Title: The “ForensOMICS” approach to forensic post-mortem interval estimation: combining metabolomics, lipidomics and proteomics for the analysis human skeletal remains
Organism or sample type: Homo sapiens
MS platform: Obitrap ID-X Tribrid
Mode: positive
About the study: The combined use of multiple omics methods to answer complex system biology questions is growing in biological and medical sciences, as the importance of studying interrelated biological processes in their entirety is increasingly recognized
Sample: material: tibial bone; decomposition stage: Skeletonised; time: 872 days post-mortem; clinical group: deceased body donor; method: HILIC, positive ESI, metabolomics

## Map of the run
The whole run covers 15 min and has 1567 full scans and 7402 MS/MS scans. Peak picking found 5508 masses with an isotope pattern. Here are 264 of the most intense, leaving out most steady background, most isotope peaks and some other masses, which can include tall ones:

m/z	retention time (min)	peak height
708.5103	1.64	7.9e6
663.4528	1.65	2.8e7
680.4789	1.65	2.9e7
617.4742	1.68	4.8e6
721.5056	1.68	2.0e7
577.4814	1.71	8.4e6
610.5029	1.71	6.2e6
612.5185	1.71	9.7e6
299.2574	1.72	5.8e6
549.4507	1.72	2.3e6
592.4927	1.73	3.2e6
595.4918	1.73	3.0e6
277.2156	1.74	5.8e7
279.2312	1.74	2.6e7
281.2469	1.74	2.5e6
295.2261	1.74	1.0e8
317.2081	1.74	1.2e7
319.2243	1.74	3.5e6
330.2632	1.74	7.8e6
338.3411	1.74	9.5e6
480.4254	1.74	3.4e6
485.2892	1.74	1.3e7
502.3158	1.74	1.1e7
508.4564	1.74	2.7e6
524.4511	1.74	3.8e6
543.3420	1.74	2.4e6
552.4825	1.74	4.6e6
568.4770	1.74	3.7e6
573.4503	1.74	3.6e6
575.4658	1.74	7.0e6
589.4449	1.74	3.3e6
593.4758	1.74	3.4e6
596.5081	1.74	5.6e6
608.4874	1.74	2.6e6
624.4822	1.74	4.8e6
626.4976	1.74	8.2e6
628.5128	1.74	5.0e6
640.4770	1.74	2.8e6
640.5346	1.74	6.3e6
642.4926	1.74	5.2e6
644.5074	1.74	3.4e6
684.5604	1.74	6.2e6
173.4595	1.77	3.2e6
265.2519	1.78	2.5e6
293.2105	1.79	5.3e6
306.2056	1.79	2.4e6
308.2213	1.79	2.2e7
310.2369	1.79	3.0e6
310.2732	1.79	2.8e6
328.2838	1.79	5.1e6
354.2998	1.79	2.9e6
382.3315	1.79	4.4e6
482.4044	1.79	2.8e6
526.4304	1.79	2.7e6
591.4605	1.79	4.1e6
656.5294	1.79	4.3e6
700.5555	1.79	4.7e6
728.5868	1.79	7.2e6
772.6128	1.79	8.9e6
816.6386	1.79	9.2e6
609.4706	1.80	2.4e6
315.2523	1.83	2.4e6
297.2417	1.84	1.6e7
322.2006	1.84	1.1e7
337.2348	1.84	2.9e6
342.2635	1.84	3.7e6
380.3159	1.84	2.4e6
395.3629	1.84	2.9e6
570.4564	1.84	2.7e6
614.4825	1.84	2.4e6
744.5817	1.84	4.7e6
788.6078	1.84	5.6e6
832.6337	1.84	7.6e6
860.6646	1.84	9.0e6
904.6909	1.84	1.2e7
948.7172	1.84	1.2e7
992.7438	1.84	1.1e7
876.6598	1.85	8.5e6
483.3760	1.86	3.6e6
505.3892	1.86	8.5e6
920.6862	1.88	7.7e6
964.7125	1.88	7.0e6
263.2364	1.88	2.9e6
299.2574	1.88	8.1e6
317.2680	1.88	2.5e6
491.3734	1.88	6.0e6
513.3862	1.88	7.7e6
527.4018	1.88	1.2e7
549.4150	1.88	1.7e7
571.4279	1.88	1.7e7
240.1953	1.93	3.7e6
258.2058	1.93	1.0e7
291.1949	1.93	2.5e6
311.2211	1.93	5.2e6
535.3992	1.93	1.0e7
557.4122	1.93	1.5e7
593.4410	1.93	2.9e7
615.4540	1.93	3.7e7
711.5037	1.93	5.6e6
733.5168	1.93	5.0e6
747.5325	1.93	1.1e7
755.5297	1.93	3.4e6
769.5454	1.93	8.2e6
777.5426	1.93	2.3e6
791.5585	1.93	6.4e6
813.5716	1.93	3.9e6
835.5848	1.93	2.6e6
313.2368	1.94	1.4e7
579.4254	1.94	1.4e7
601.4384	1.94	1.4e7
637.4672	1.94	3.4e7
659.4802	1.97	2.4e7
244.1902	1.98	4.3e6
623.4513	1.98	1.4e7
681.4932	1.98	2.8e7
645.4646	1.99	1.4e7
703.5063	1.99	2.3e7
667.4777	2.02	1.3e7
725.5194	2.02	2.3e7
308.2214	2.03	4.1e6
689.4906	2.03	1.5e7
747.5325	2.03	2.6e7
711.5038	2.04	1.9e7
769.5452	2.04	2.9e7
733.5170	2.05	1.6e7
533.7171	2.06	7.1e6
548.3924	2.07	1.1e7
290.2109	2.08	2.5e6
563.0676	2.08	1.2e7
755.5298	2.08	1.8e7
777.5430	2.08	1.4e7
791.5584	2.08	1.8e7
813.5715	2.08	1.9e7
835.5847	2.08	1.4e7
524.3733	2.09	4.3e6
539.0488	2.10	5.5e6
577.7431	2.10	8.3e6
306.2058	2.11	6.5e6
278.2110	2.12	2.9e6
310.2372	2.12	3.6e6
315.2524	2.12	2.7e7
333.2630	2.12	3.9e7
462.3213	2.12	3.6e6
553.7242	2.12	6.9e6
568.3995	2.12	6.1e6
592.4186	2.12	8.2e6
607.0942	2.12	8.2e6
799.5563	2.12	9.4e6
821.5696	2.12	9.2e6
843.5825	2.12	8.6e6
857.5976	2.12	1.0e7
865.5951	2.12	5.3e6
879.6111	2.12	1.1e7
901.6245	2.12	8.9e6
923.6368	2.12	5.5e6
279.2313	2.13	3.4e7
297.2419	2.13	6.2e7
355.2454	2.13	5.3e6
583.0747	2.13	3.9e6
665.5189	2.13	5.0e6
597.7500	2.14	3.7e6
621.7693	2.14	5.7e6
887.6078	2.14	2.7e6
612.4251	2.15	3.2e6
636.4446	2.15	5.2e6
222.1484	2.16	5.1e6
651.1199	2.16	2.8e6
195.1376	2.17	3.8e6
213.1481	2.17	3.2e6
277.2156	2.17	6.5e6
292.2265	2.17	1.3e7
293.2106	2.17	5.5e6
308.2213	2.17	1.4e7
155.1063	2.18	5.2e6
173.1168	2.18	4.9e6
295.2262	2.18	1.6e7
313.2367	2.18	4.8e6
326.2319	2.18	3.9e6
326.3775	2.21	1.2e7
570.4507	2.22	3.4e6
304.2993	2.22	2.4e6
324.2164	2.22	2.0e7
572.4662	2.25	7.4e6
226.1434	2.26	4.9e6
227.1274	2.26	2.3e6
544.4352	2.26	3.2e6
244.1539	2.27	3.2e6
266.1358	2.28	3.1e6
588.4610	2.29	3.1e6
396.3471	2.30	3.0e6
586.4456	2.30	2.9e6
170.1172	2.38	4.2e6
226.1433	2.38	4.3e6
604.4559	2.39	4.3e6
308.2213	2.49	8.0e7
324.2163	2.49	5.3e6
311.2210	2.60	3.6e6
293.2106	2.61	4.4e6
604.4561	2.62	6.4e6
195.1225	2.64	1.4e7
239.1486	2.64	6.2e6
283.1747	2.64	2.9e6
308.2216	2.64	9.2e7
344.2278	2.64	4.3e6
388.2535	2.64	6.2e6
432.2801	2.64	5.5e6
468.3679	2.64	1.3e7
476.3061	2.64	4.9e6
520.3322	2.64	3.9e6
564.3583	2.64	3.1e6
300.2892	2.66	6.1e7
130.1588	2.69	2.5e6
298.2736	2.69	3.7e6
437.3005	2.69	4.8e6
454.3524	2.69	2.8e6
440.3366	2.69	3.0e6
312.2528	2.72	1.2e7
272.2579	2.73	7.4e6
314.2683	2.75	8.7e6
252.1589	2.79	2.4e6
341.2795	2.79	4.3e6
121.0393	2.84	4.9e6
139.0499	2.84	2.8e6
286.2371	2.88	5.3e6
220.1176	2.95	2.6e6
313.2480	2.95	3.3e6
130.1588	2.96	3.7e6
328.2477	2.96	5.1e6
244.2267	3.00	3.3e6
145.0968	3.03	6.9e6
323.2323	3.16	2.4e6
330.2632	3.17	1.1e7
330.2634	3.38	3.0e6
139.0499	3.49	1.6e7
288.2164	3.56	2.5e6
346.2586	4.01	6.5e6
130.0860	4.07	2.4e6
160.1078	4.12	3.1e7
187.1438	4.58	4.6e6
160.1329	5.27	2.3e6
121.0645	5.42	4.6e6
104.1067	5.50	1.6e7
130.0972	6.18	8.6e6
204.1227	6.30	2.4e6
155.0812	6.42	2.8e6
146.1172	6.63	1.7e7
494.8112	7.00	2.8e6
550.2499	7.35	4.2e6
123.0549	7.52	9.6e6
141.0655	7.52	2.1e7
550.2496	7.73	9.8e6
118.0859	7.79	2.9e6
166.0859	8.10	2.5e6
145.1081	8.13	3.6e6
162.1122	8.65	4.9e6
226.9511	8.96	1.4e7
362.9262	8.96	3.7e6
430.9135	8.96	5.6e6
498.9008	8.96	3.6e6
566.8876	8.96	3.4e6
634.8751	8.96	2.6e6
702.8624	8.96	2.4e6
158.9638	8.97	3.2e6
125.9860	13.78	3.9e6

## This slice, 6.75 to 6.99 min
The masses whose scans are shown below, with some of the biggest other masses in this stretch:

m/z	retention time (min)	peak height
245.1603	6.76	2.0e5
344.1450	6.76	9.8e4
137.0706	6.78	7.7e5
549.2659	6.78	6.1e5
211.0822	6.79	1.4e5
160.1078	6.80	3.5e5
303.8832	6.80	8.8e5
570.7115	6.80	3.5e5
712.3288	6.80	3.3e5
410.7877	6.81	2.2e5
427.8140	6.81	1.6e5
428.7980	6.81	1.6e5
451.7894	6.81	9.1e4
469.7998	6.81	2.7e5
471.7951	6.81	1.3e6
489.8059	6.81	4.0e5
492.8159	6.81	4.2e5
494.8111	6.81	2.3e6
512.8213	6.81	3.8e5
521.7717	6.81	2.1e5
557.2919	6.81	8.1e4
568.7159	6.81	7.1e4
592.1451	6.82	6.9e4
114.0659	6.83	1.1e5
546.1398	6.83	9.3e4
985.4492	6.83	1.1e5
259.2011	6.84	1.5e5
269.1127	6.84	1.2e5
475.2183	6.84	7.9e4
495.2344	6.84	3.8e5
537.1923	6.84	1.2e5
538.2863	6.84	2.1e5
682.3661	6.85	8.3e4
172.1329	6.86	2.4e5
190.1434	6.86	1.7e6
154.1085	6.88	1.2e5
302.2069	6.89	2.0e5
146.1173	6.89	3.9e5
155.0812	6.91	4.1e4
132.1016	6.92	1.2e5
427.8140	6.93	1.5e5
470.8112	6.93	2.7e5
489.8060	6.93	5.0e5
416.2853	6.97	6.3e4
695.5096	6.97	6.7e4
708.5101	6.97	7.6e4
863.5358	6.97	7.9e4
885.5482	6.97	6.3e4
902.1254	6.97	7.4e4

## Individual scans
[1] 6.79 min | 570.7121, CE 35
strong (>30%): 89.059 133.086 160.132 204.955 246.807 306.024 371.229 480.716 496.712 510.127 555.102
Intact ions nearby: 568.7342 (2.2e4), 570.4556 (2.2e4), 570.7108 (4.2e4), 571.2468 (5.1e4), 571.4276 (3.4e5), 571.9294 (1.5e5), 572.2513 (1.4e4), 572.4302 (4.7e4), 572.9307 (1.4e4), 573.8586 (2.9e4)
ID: Likely inorganic or metal-containing ion. This scan alone may not settle the call. The spectrum may be mixed.

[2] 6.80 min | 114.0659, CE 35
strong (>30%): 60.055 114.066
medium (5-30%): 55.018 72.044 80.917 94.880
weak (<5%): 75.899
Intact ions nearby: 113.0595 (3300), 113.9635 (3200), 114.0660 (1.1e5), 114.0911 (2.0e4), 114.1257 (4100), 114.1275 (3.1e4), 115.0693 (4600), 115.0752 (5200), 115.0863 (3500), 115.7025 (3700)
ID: Ion C4H8N3O+, likely [M+H]+ of C4H7N3O; structure open. Likely class: Carboxylic acids and derivatives.
Candidates for C4H7N3O [M+H]+, with the chance of each: N-(diaminomethylidene)prop-2-enamide, C=CC(=O)N=C(N)N 0.25; none of these 0.75
Peak formulas, by exact mass: m/z 114.066 C4H8N3O+ (precursor); m/z 72.044 C3H6NO+ (loss of CH2N2); m/z 55.018 C3H3O+ (loss of CH5N3)

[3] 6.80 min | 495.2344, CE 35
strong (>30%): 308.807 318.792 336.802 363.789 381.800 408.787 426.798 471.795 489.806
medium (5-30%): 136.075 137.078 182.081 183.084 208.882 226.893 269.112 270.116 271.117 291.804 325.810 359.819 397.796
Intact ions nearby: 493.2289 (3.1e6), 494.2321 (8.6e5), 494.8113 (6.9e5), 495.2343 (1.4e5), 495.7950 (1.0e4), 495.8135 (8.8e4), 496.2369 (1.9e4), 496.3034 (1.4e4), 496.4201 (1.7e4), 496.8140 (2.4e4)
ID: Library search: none. No confident formula. The spectrum may be mixed.

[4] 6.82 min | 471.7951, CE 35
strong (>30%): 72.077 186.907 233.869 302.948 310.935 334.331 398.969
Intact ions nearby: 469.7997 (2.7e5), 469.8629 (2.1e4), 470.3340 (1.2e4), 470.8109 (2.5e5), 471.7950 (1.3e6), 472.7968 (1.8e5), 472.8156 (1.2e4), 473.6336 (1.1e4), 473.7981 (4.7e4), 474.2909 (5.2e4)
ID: Likely inorganic or metal-containing ion.

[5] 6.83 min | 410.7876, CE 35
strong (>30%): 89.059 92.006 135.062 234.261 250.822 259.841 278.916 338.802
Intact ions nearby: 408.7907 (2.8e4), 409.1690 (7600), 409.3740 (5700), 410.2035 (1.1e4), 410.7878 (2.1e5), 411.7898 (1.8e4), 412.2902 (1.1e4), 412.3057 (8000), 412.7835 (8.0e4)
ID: Likely inorganic or metal-containing ion. This scan alone may not settle the call.

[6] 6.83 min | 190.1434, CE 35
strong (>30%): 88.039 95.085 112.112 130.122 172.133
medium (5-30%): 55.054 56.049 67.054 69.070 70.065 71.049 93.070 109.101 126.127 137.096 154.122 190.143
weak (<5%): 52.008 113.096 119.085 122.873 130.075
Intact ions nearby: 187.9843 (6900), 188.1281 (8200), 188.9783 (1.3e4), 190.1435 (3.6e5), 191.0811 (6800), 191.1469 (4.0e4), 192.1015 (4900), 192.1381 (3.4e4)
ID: Composition C9H20NO3+; not identified further. Likely class: Carboxylic acids and derivatives.
Peak formulas, by exact mass: m/z 190.143 C9H20NO3+ (precursor); m/z 172.133 C9H18NO2+ (loss of H2O); m/z 154.122 C9H16NO+ (loss of 2 H2O); m/z 137.096 C9H13O+ (loss of 2 H2O + NH3); m/z 130.122 C7H16NO+ (loss of C2H4O2); m/z 126.127 C8H16N+ (loss of CH2O2 + H2O); m/z 119.085 C9H11+; m/z 112.112 C7H14N+ (loss of C2H6O3); m/z 109.101 C8H13+; m/z 95.085 C7H11+; m/z 93.070 C7H9+; m/z 88.039 C3H6NO2+; m/z 71.049 C4H7O+; m/z 70.065 C4H8N+; m/z 69.070 C5H9+; m/z 67.054 C5H7+; m/z 56.049 C3H6N+; m/z 55.054 C4H7+

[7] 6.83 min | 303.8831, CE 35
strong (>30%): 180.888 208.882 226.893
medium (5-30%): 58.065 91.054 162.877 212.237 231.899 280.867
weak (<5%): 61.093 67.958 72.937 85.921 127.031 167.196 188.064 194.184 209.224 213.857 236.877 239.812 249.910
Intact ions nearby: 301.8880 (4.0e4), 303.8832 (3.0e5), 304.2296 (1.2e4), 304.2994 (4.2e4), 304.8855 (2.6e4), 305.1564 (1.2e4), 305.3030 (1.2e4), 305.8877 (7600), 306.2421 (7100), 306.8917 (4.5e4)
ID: Likely inorganic or metal-containing ion.

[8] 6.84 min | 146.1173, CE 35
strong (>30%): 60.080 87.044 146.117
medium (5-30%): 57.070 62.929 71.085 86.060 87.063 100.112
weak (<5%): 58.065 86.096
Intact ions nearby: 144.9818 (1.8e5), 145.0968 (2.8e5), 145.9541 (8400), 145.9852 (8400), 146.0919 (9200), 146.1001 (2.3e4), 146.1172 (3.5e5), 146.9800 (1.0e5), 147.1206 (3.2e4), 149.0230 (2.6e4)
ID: Composition C7H16NO2+; not identified further.
Peak formulas, by exact mass: m/z 146.117 C7H16NO2+ (precursor); m/z 100.112 C6H14N+ (loss of CH2O2); m/z 87.044 C4H7O2+ (loss of C3H9N); m/z 86.096 C5H12N+ (loss of C2H4O2); m/z 86.060 C4H8NO+ (loss of C3H8O); m/z 71.085 C5H11+ (loss of C2H5NO2); m/z 60.080 C3H10N+ (loss of C4H6O2); m/z 57.070 C4H9+ (loss of C3H7NO2)

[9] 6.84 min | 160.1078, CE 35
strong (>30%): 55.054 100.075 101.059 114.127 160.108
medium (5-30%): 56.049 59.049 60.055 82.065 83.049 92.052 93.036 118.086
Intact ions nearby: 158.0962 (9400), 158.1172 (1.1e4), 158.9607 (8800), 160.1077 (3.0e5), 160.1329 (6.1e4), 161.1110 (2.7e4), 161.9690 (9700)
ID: Ion C6H14N3O2+, likely [M+H]+ of C6H13N3O2; structure open.
Candidates for C6H13N3O2 [M+H]+, with the chance of each: delta-guanidinovaleric acid, N=C(N)NCCCCC(=O)O 0.31; none of these 0.69
Peak formulas, by exact mass: m/z 160.108 C6H14N3O2+ (precursor); m/z 118.086 C5H12NO2+ (loss of CH2N2); m/z 101.059 C5H9O2+ (loss of CH5N3); m/z 100.075 C5H10NO+ (loss of CH4N2O); m/z 83.049 C5H7O+ (loss of CH7N3O); m/z 82.065 C5H8N+ (loss of CH6N2O2); m/z 59.049 C3H7O+; m/z 56.049 C3H6N+; m/z 55.054 C4H7+

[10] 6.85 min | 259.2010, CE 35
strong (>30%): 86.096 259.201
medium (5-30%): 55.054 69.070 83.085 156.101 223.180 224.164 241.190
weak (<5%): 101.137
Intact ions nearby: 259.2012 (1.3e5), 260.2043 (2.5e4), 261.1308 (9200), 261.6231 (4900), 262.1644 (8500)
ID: Ion C13H27N2O3+, likely [M+H]+ of C13H26N2O3; structure open. Likely class: Fatty Acyls.
Candidates for C13H26N2O3 [M+H]+, with the chance of each: NCCCCCNC(=O)CCCCCCC(=O)O (in silico) 0.16; none of these 0.84
Peak formulas, by exact mass: m/z 259.201 C13H27N2O3+ (precursor); m/z 241.190 C13H25N2O2+ (loss of H2O); m/z 224.164 C13H22NO2+ (loss of H2O + NH3); m/z 223.180 C13H23N2O+ (loss of 2 H2O); m/z 156.101 C8H14NO2+; m/z 86.096 C5H12N+; m/z 83.085 C6H11+; m/z 69.070 C5H9+; m/z 55.054 C4H7+

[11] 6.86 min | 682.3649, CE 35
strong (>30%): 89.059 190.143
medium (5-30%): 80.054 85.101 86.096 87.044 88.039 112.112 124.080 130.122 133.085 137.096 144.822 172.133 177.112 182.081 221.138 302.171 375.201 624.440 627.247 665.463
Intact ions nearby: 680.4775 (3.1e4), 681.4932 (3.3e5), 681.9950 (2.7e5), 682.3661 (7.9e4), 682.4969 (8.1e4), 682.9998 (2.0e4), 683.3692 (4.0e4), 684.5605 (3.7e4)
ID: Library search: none. Ranked ion formulas (unconfirmed): C31H56NO15+ 0.15. The spectrum may be mixed.

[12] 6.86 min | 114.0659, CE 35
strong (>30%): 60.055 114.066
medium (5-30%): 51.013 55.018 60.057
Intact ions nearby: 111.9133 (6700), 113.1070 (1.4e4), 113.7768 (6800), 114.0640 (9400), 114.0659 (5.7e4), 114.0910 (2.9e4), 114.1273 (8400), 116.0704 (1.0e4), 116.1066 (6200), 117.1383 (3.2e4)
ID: Ion C4H8N3O+, likely [M+H]+ of C4H7N3O; structure open.
Peak formulas, by exact mass: m/z 114.066 C4H8N3O+ (precursor); m/z 55.018 C3H3O+ (loss of CH5N3)

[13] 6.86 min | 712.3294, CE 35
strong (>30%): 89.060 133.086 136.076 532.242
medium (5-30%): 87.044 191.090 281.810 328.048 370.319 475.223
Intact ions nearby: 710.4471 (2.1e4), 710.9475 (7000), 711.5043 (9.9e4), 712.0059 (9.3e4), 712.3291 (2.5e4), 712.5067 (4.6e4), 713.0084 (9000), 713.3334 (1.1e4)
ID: Ion formula probably C34H46N7O10+. The spectrum may be mixed.
Peak formulas, by exact mass: m/z 475.223 C31H29N3O2+•; m/z 87.044 C4H7O2+

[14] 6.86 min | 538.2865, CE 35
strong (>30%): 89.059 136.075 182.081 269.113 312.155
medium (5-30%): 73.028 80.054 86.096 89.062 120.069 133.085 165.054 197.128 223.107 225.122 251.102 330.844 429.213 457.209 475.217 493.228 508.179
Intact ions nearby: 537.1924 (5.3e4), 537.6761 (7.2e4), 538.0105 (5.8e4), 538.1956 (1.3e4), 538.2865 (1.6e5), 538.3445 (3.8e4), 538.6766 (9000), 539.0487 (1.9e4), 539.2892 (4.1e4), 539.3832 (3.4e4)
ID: Ion C25H40N5O8+, likely [M+NH4]+ of C25H36N4O8; structure open. The spectrum may be mixed.
Peak formulas, by exact mass: m/z 493.228 C23H33N4O8+ (loss of C2H7N); m/z 475.217 C23H31N4O7+; m/z 312.155 C14H22N3O5+; m/z 269.113 C12H17N2O5+; m/z 251.102 C12H15N2O4+; m/z 223.107 C11H15N2O3+; m/z 197.128 C10H17N2O2+; m/z 182.081 C9H12NO3+; m/z 165.054 C9H9O3+; m/z 136.075 C8H10NO+; m/z 133.085 C6H13O3+; m/z 89.059 C4H9O2+; m/z 86.096 C5H12N+; m/z 73.028 C3H5O2+

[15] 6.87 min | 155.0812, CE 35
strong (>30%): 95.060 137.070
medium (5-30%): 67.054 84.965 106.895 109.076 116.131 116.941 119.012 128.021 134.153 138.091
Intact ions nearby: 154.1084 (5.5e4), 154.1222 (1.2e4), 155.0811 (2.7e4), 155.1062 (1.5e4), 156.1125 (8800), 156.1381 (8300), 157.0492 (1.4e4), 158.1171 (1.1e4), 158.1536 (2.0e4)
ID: Ion C7H11N2O2+, likely [M+H]+ of C7H10N2O2; structure open.
Peak formulas, by exact mass: m/z 137.070 C7H9N2O+ (loss of H2O); m/z 109.076 C6H9N2+ (loss of CH2O2); m/z 95.060 C5H7N2+ (loss of C2H4O2); m/z 67.054 C5H7+ (loss of C2H4N2O2)

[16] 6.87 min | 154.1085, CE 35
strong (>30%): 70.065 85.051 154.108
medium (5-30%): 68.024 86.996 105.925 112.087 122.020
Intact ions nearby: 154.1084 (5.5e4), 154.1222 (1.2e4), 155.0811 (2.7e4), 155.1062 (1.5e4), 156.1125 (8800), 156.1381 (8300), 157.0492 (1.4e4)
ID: Ion C6H12N5+, likely [M+H]+ of C6H11N5; structure open.
Candidates for C6H11N5 [M+H]+, with the chance of each: 6-propyl-1,3,5-triazine-2,4-diamine, CCCc1nc(N)nc(N)n1 0.06; 6-propan-2-yl-1,3,5-triazine-2,4-diamine, CC(C)c1nc(N)nc(N)n1 0.05; none of these 0.89
Peak formulas, by exact mass: m/z 154.108 C6H12N5+ (precursor); m/z 112.087 C5H10N3+ (loss of CH2N2); m/z 70.065 C4H8N+ (loss of C2H4N4)

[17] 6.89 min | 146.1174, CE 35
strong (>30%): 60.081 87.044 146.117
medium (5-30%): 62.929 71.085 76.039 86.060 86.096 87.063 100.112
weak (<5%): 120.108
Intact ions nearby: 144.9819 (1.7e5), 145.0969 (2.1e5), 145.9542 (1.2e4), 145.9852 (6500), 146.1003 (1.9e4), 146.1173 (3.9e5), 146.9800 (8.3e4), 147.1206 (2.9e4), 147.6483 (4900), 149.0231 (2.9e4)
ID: Composition C7H16NO2+; not identified further.
Peak formulas, by exact mass: m/z 146.117 C7H16NO2+ (precursor); m/z 100.112 C6H14N+ (loss of CH2O2); m/z 87.044 C4H7O2+ (loss of C3H9N); m/z 86.096 C5H12N+ (loss of C2H4O2); m/z 86.060 C4H8NO+ (loss of C3H8O); m/z 76.039 C2H6NO2+ (loss of C5H10); m/z 71.085 C5H11+ (loss of C2H5NO2); m/z 60.081 C3H10N+ (loss of C4H6O2)

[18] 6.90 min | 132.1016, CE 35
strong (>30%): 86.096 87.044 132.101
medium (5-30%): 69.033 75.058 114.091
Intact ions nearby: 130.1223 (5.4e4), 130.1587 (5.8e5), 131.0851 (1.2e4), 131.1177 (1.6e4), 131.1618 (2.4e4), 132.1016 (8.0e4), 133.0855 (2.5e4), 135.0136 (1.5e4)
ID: Composition C6H14NO2+; not identified further. May be an in-source fragment.
Peak formulas, by exact mass: m/z 132.101 C6H14NO2+ (precursor); m/z 114.091 C6H12NO+ (loss of H2O); m/z 87.044 C4H7O2+ (loss of C2H7N); m/z 86.096 C5H12N+ (loss of CH2O2); m/z 69.033 C4H5O+

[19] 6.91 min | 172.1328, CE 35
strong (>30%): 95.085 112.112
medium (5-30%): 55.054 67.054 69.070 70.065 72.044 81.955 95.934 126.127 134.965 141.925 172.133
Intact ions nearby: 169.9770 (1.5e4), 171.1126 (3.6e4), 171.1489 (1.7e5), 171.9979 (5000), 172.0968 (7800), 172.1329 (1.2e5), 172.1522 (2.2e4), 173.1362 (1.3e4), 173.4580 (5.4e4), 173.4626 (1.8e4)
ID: Appears at about the same time as scan 6, whose fragments include this mass, so it may be a piece formed before the scan. Without that clue: Composition C9H18NO2+; not identified further.
Peak formulas, by exact mass: m/z 172.133 C9H18NO2+ (precursor); m/z 126.127 C8H16N+ (loss of CH2O2); m/z 112.112 C7H14N+ (loss of C2H4O2); m/z 95.085 C7H11+ (loss of C2H7NO2); m/z 72.044 C3H6NO+; m/z 70.065 C4H8N+; m/z 69.070 C5H9+; m/z 67.054 C5H7+; m/z 55.054 C4H7+

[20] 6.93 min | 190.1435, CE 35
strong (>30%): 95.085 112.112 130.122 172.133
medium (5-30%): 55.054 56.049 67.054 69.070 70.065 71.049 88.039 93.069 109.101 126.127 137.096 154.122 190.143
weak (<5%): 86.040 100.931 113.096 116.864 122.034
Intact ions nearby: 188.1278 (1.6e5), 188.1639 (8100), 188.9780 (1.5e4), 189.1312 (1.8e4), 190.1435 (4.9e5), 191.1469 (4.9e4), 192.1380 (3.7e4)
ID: Ion C9H20NO3+, likely [M+H]+ of C9H19NO3; structure open. Likely class: Carboxylic acids and derivatives.
Candidates for C9H19NO3 [M+H]+, with the chance of each: CCCCCC(O)C(N)CC(=O)O (in silico) 0.19; CCCCC(O)CC(N)CC(=O)O (in silico) 0.03; none of these 0.78
Peak formulas, by exact mass: m/z 190.143 C9H20NO3+ (precursor); m/z 172.133 C9H18NO2+ (loss of H2O); m/z 154.122 C9H16NO+ (loss of 2 H2O); m/z 137.096 C9H13O+ (loss of 2 H2O + NH3); m/z 130.122 C7H16NO+ (loss of C2H4O2); m/z 126.127 C8H16N+ (loss of CH2O2 + H2O); m/z 112.112 C7H14N+ (loss of C2H6O3); m/z 109.101 C8H13+; m/z 95.085 C7H11+; m/z 93.069 C7H9+; m/z 88.039 C3H6NO2+; m/z 71.049 C4H7O+; m/z 70.065 C4H8N+; m/z 69.070 C5H9+; m/z 67.054 C5H7+; m/z 56.049 C3H6N+; m/z 55.054 C4H7+

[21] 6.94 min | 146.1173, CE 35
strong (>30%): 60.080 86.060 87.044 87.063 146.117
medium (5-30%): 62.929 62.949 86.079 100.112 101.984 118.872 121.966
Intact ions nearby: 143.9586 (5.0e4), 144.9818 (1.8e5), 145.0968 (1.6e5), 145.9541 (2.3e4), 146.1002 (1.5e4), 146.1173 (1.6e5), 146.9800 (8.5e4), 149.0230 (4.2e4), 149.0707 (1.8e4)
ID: Composition C7H16NO2+; not identified further.
Peak formulas, by exact mass: m/z 146.117 C7H16NO2+ (precursor); m/z 100.112 C6H14N+ (loss of CH2O2); m/z 87.044 C4H7O2+ (loss of C3H9N); m/z 86.060 C4H8NO+ (loss of C3H8O); m/z 60.080 C3H10N+ (loss of C4H6O2)

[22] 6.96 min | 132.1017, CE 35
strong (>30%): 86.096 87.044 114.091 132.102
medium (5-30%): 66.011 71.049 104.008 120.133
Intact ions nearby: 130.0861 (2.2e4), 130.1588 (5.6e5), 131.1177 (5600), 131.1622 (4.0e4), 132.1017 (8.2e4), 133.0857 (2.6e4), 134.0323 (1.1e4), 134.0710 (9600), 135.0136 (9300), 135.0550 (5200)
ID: Ion C6H14NO2+, likely [M+H]+ of C6H13NO2; structure open.
Peak formulas, by exact mass: m/z 132.102 C6H14NO2+ (precursor); m/z 114.091 C6H12NO+ (loss of H2O); m/z 87.044 C4H7O2+ (loss of C2H7N); m/z 86.096 C5H12N+ (loss of CH2O2); m/z 71.049 C4H7O+ (loss of C2H7NO)

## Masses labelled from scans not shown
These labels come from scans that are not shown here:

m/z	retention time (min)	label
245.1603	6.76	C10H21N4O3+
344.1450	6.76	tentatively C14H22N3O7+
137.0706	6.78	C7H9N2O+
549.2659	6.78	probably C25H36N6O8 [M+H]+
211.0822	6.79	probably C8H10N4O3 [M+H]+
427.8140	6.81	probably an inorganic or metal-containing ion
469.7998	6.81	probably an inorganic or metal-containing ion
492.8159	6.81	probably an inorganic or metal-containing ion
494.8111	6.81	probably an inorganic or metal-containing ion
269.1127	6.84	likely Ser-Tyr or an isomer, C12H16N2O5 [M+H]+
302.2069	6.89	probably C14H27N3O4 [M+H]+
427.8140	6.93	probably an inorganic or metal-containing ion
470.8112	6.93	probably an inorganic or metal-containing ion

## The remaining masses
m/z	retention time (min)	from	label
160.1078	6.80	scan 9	probably C6H13N3O2 [M+H]+
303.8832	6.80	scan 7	probably an inorganic or metal-containing ion
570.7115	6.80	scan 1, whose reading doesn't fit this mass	unassigned
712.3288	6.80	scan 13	tentatively C34H46N7O10+ (the spectrum may be mixed)
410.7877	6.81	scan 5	probably an inorganic or metal-containing ion
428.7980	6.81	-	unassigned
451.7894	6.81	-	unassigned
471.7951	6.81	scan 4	probably an inorganic or metal-containing ion
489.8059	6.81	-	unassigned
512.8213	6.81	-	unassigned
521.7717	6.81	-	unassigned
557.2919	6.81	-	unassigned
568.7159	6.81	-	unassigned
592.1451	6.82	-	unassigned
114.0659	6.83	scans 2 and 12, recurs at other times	probably C4H7N3O [M+H]+ (perhaps background, or a peak's tail)
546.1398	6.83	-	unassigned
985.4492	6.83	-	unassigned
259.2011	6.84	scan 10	probably C13H26N2O3 [M+H]+
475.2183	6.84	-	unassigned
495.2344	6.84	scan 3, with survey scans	probably an isotope peak of 493.2288
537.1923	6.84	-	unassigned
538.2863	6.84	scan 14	probably C25H36N4O8 [M+NH4]+ (the spectrum may be mixed)
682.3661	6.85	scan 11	unassigned
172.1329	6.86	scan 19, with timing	probably [M+H-H2O]+ of the molecule that gives 190.1434 (C9H19NO3)
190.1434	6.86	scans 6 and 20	probably C9H19NO3 [M+H]+
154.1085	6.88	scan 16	probably C6H11N5 [M+H]+
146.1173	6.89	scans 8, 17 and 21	C7H16NO2+
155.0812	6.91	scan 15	probably C7H10N2O2 [M+H]+
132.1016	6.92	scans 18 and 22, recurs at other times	probably C6H13NO2 [M+H]+ (perhaps background, or a peak's tail)
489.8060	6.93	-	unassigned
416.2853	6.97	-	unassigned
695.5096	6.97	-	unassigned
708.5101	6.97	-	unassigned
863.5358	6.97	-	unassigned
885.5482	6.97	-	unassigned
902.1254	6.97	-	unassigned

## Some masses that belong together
- At 6.86 min, 2 masses probably come from one molecule, C9H19NO3: 190.1434 [M+H]+ and 172.1329 [M+H-H2O]+.